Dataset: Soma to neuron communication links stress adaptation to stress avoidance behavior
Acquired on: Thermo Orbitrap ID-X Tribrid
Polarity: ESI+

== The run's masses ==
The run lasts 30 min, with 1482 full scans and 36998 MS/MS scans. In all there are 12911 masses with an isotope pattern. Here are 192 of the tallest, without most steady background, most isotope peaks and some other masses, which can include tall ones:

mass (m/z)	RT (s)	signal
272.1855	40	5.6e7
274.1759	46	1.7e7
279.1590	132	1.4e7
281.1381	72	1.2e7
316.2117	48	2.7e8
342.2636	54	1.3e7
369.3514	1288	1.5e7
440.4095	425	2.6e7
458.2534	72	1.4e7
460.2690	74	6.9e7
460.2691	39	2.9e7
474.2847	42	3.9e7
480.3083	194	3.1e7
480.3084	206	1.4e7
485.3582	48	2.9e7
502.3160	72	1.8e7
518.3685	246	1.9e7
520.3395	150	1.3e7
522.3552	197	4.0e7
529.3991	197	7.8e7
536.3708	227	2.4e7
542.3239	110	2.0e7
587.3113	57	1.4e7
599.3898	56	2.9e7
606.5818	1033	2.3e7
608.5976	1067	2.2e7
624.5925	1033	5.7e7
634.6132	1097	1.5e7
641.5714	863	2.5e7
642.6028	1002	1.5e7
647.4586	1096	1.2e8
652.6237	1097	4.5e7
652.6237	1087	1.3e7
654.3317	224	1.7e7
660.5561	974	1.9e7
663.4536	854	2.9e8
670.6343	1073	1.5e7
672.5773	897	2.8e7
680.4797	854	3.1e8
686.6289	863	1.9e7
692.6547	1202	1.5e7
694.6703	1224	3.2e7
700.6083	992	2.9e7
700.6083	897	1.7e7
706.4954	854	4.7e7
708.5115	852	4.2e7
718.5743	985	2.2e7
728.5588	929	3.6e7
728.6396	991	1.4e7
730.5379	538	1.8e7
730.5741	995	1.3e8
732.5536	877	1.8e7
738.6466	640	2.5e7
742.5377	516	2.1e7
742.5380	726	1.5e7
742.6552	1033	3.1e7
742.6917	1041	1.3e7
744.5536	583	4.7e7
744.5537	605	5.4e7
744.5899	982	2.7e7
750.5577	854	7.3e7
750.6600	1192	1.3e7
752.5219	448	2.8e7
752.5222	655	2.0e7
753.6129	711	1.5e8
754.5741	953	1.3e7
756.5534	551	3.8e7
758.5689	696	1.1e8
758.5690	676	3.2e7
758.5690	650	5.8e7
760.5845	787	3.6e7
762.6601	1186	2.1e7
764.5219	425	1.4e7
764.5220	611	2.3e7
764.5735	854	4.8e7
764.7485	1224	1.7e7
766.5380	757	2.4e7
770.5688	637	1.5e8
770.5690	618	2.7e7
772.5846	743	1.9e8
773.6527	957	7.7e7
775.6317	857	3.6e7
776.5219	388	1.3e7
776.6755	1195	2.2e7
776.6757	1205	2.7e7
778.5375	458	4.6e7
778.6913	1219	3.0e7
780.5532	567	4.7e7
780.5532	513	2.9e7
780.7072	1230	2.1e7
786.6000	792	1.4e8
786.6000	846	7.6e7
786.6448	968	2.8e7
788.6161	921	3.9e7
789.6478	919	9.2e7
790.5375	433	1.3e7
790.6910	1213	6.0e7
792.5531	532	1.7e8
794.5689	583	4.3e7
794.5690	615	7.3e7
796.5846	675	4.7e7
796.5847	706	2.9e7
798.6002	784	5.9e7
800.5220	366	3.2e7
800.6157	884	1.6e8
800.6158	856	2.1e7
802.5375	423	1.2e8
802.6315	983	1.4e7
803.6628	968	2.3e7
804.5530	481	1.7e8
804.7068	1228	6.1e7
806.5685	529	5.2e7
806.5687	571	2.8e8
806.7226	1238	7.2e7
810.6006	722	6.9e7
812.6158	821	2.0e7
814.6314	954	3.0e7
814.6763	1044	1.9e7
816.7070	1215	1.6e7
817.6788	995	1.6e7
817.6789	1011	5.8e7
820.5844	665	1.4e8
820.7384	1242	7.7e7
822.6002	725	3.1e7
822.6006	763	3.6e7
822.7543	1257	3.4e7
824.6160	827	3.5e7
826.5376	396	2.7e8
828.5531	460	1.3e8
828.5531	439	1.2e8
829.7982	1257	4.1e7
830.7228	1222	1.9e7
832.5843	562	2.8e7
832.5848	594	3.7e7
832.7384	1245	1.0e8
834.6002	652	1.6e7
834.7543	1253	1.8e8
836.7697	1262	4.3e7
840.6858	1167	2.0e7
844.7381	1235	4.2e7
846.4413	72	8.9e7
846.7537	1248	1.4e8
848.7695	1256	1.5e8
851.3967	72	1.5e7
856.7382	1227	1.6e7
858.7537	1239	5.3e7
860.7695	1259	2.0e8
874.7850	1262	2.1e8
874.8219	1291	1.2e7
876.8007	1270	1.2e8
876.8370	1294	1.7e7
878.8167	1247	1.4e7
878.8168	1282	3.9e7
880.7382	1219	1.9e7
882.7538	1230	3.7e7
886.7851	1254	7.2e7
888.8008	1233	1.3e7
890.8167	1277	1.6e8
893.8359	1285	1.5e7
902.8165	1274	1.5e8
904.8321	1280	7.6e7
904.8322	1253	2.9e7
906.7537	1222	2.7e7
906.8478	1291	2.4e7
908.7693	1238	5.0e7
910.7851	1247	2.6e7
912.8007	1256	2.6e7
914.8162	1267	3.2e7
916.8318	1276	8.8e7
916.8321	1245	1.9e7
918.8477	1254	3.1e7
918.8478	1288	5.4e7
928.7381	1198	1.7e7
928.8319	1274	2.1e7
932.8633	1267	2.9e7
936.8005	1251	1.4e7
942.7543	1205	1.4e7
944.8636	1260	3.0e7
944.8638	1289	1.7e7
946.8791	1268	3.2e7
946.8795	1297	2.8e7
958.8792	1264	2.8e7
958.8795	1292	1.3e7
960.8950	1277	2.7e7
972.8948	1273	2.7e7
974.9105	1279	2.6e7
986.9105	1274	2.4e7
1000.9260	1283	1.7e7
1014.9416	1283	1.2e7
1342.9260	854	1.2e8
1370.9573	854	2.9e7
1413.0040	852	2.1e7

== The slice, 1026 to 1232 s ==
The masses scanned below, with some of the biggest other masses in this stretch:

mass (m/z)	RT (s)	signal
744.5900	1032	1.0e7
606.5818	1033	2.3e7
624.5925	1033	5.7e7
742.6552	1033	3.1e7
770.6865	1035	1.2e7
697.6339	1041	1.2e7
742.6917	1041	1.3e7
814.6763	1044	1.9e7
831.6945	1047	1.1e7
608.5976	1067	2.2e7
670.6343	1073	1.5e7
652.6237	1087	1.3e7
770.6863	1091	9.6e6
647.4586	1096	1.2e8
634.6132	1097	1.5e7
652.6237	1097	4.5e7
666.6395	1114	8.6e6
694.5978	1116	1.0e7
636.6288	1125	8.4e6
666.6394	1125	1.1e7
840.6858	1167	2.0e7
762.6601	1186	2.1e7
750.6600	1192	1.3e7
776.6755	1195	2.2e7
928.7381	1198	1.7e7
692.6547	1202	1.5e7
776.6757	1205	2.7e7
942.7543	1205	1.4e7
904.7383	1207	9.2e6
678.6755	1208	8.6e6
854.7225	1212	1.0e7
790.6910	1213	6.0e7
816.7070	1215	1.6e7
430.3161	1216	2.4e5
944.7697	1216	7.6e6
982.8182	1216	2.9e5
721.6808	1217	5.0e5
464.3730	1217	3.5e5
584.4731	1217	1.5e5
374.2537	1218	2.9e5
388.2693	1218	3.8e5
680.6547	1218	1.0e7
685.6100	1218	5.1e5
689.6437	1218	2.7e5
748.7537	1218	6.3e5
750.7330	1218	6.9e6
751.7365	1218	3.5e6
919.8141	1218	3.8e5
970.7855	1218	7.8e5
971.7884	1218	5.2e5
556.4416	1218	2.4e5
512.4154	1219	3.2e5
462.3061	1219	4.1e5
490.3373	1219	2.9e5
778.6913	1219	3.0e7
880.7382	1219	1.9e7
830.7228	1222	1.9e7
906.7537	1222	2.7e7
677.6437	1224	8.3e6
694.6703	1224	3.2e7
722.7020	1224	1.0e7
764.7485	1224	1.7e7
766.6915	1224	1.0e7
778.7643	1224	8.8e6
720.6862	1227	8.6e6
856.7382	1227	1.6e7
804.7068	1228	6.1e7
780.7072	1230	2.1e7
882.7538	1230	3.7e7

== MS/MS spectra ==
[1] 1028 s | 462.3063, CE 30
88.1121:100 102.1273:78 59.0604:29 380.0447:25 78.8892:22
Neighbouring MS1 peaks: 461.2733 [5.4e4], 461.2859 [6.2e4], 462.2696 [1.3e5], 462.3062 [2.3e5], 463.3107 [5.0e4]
Low-mass fragments fit 102.1273 C6H16N+, 88.1121 C5H14N+, 59.0604 C2H7N2+.

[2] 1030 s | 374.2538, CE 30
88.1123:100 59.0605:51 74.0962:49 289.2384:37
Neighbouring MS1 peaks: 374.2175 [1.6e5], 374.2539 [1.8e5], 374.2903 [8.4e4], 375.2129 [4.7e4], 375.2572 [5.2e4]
Ion formula probably C19H36NO6+. A better scan would help confirm this. The spectrum may be mixed.
Assigned peaks:
74.0962 C4H12N+
88.1123 C5H14N+

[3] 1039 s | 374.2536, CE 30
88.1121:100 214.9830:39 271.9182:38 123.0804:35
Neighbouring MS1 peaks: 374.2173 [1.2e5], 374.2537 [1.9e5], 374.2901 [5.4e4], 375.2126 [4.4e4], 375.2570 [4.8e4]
Ion formula probably C19H36NO6+. A better scan would help confirm this. The spectrum may be mixed.
Assigned peaks:
88.1121 C5H14N+
123.0804 C8H11O+

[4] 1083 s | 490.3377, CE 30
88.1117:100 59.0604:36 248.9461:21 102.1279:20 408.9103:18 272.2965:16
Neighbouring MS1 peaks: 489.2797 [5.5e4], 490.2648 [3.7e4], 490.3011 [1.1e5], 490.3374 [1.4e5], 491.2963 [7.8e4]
Low-mass fragments fit 102.1279 C6H16N+, 88.1117 C5H14N+, 59.0604 C2H7N2+. The spectrum may be mixed.

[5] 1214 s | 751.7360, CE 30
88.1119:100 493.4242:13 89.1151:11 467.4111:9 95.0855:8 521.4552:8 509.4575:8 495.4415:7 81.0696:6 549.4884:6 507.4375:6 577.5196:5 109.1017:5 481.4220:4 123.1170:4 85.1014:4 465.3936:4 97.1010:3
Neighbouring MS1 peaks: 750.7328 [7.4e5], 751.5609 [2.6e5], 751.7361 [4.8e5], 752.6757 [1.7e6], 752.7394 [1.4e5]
Ion formula probably C48H96NO4+. What was isolated is the M+1 isotope of that ion.

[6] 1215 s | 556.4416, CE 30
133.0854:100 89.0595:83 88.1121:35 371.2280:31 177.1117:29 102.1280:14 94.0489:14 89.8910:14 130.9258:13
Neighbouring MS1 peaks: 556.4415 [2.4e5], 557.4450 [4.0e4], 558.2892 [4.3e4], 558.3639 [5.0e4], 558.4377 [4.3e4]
The ion is C28H62NO9+. Likely class: Organooxygen compounds.
Assigned peaks:
89.0595 C4H9O2+
133.0854 C6H13O3+
177.1117 C8H17O4+

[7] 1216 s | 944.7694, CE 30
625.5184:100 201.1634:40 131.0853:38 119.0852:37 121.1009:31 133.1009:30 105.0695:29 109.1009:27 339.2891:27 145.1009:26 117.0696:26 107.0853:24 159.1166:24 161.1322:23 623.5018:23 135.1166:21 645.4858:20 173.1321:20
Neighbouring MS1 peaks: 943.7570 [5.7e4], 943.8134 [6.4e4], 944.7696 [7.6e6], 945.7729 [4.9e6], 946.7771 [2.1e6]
triacylglycerol; TG 58:10; C61H98O6; [M+NH4]+.
Assigned peaks:
105.0695 C8H9+
107.0853 C8H11+
109.1009 C8H13+
117.0696 C9H9+
119.0852 C9H11+
121.1009 C9H13+
131.0853 C10H11+
133.1009 C10H13+
135.1166 C10H15+
145.1009 C11H13+
159.1166 C12H15+
161.1322 C12H17+
173.1321 C13H17+
201.1634 C15H21+
339.2891 C21H39O3+
623.5018 C41H67O4+
625.5184 C41H69O4+
645.4858 C43H65O4+

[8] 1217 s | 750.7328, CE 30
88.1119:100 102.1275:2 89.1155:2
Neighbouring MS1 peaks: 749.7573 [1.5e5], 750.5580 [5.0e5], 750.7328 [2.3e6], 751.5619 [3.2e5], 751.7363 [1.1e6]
Ion formula probably C48H96NO4+. A better scan would help confirm this.

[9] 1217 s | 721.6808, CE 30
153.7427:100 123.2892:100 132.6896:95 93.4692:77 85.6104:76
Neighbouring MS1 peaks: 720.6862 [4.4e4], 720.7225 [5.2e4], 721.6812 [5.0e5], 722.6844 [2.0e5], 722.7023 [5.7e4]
Ion formula probably C45H89N2O4+. This ion alone may not settle the call. Some main peaks are unassigned, so the spectrum may be mixed.

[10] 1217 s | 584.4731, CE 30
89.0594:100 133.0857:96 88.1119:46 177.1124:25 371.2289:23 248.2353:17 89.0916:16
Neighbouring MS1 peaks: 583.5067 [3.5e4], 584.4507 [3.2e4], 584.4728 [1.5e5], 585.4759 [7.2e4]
The ion is C30H66NO9+. Likely class: Organooxygen compounds.
Assigned peaks:
89.0594 C4H9O2+
133.0857 C6H13O3+
177.1124 C8H17O4+

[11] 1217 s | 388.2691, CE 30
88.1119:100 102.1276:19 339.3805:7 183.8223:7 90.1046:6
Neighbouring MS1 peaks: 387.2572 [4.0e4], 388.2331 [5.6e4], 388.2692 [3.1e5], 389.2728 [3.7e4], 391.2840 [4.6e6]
Ion formula probably C20H38NO6+. A better scan would help confirm this.
Assigned peaks:
88.1119 C5H14N+
102.1276 C6H16N+

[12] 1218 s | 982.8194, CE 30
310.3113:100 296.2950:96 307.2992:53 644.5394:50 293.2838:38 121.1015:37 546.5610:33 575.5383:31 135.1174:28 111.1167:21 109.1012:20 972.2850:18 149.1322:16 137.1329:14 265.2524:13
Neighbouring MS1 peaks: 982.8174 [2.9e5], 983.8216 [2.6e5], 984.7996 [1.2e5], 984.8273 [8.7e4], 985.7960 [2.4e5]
Low-mass fragments fit 149.1322 C11H17+, 111.1167 C8H15+, 109.1012 C8H13+.

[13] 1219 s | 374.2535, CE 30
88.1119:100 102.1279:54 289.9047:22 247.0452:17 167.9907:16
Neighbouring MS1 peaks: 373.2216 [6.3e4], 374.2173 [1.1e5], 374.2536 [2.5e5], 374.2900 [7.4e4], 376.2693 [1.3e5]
Ion formula probably C19H36NO6+. A better scan would help confirm this.
Assigned peaks:
88.1119 C5H14N+
102.1279 C6H16N+

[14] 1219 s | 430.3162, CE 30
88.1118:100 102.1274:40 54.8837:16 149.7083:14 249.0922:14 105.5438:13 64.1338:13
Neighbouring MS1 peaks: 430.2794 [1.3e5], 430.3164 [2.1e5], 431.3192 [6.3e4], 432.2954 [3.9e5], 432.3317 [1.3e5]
Ion formula probably C23H44NO6+.
Assigned peaks:
88.1118 C5H14N+
102.1274 C6H16N+

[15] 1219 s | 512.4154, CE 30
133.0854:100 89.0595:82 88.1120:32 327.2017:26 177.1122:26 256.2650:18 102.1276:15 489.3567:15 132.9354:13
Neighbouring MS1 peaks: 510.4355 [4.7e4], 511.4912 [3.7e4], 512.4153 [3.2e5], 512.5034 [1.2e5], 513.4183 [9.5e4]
The ion is C26H58NO8+. Likely class: Organooxygen compounds.
Assigned peaks:
89.0595 C4H9O2+
133.0854 C6H13O3+
177.1122 C8H17O4+
327.2017 C14H31O8+ loss of C12H27N

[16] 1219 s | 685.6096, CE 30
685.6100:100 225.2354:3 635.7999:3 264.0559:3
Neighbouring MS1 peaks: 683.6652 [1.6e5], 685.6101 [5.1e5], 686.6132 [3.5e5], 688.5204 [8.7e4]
The ion is C43H82NaO4+. This ion alone may not settle the call.

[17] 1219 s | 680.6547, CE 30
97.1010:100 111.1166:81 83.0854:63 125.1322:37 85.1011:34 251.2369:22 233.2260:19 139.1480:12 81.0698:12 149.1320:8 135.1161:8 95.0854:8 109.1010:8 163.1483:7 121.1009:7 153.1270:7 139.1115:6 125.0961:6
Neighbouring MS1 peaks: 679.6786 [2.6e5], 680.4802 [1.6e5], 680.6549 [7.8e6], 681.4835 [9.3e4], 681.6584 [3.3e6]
C43H86NO4+; most likely C43H82O4 as [M+NH4]+. No structure assigned.
Assigned peaks:
81.0698 C6H9+
83.0854 C6H11+
85.1011 C6H13+
95.0854 C7H11+
97.1010 C7H13+
109.1010 C8H13+
111.1166 C8H15+
121.1009 C9H13+
125.0961 C8H13O+
125.1322 C9H17+
135.1161 C10H15+
139.1115 C9H15O+
139.1480 C10H19+
149.1320 C11H17+
153.1270 C10H17O+
163.1483 C12H19+
233.2260 C17H29+
251.2369 C17H31O+

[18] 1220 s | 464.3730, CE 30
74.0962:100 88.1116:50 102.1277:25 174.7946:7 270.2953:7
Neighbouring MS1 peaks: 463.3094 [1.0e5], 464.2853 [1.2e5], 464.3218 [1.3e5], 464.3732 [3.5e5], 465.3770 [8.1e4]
The ion is C28H50NO4+.
Assigned peaks:
74.0962 C4H12N+
88.1116 C5H14N+
102.1277 C6H16N+

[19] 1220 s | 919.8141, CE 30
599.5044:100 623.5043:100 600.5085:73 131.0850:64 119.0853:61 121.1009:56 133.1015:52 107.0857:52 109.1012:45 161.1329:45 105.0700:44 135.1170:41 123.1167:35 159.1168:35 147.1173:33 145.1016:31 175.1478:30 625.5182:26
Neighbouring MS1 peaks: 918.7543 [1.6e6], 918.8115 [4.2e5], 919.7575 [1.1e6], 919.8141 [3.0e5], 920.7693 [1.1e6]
The ion is C57H108NO7+. Likely class: Glycerolipids. What was isolated is the M+1 isotope of that ion. The spectrum may be mixed.

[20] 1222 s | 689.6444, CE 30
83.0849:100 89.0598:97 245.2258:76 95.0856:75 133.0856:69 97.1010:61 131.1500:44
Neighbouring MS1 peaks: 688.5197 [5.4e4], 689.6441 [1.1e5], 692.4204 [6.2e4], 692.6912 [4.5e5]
Ion formula probably C45H85O4+.
Assigned peaks:
83.0849 C6H11+
95.0856 C7H11+
97.1010 C7H13+
245.2258 C18H29+

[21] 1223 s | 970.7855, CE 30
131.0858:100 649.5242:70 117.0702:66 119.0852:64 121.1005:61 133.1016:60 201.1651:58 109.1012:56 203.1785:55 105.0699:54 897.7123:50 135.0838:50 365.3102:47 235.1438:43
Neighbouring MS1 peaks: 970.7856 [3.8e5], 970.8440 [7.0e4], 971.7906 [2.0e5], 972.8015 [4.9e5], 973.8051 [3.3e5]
C63H104NO6+; most likely C63H100O6 as [M+NH4]+. No structure assigned. Likely class: Glycerolipids.
Assigned peaks:
105.0699 C8H9+
109.1012 C8H13+
117.0702 C9H9+
119.0852 C9H11+
121.1005 C9H13+
131.0858 C10H11+
133.1016 C10H13+
203.1785 C15H23+

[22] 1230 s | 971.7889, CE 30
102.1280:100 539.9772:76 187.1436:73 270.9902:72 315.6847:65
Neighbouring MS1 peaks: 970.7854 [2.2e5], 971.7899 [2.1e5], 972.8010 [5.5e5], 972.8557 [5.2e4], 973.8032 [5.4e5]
Ion formula probably C63H104NO6+. What was isolated is the M+1 isotope of that ion.

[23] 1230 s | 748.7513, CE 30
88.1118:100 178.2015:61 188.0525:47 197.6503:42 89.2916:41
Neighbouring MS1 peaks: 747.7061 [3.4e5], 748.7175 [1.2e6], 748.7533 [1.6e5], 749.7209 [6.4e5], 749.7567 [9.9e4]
Ion formula probably C49H98NO3+. A better scan would help confirm this. Some main peaks are unassigned, so the spectrum may be mixed. The spectrum may be mixed.

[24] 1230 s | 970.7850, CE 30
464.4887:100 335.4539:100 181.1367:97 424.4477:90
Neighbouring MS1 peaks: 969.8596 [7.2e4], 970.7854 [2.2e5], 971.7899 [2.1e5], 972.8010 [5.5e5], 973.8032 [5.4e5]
Ion formula probably C63H104NO6+. A better scan would help confirm this. Some main peaks are unassigned, so the spectrum may be mixed.

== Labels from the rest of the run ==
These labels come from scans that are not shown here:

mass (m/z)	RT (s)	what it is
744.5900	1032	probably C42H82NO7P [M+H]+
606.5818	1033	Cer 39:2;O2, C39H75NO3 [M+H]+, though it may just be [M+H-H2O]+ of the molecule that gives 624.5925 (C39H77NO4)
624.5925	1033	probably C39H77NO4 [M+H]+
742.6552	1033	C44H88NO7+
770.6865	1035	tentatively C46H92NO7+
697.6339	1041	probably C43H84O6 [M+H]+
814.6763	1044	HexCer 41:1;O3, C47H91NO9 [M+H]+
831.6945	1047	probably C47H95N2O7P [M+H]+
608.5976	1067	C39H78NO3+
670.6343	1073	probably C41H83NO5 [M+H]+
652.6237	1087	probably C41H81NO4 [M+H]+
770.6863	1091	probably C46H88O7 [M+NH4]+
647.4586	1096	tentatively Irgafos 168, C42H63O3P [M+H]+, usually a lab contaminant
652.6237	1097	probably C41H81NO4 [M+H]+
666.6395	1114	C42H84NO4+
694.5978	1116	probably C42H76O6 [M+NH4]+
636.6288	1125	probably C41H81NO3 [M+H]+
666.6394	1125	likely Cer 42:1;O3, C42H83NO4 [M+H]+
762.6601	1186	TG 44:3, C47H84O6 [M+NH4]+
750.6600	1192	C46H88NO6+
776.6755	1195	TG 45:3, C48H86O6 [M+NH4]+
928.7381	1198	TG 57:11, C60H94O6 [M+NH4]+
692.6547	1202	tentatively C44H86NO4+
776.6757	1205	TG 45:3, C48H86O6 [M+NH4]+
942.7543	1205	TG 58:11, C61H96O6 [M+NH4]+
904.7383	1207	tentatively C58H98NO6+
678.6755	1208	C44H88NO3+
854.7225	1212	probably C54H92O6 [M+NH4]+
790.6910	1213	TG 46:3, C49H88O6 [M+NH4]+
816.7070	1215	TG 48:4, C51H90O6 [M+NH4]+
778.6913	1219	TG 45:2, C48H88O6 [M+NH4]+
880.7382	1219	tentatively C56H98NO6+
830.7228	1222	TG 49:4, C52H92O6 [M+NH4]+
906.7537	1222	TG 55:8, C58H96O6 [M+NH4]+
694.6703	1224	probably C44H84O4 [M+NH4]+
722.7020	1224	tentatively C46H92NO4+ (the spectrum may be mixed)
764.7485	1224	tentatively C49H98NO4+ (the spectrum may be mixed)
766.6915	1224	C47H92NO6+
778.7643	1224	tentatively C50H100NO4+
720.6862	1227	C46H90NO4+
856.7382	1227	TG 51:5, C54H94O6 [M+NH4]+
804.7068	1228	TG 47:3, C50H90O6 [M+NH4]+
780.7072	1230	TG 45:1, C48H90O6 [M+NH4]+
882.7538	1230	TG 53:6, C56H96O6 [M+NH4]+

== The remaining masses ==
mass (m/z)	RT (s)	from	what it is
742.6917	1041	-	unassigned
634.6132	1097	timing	probably [M+H-H2O]+ of the molecule that gives 652.6237 (C41H81NO4)
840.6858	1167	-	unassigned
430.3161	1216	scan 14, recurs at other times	tentatively C23H44NO6+ (perhaps background, or a peak's tail)
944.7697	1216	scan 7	TG 58:10, C61H98O6 [M+NH4]+
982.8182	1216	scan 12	unassigned
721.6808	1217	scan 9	tentatively C45H89N2O4+ (the spectrum may be mixed)
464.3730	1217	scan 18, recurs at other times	C28H50NO4+ (perhaps background, or a peak's tail)
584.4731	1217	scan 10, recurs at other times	C30H66NO9+ (perhaps background, or a peak's tail)
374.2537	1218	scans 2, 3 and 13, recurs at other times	tentatively C19H36NO6+ (the spectrum may be mixed) (perhaps background, or a peak's tail)
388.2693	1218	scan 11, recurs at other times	tentatively C20H38NO6+ (perhaps background, or a peak's tail)
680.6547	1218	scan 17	probably C43H82O4 [M+NH4]+
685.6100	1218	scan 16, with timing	probably [M+Na]+ of the molecule that gives 680.6547 (C43H82O4)
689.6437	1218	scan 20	tentatively C45H85O4+
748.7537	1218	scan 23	tentatively C49H98NO3+ (the spectrum may be mixed)
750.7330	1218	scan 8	tentatively C48H96NO4+
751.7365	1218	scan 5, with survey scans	probably an isotope peak of 750.7330
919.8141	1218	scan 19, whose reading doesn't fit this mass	unassigned
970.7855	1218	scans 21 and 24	probably C63H100O6 [M+NH4]+
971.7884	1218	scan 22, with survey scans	probably an isotope peak of 970.7855
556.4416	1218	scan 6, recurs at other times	C28H62NO9+ (perhaps background, or a peak's tail)
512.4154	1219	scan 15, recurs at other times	C26H58NO8+ (perhaps background, or a peak's tail)
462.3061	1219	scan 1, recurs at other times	unassigned (perhaps background, or a peak's tail)
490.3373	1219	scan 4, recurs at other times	unassigned (perhaps background, or a peak's tail)
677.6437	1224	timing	probably [M+H]+ of the molecule that gives 694.6703 (C44H84O4)

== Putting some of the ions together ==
- At 1097 s, 2 masses probably come from one molecule, C41H81NO4: 652.6237 [M+H]+ and 634.6132 [M+H-H2O]+.
- At 1218 s, 2 masses probably come from one molecule, C43H82O4: 680.6547 [M+NH4]+ and 685.6100 [M+Na]+.
- At 1224 s, 2 masses probably come from one molecule, C44H84O4: 694.6703 [M+NH4]+ and 677.6437 [M+H]+.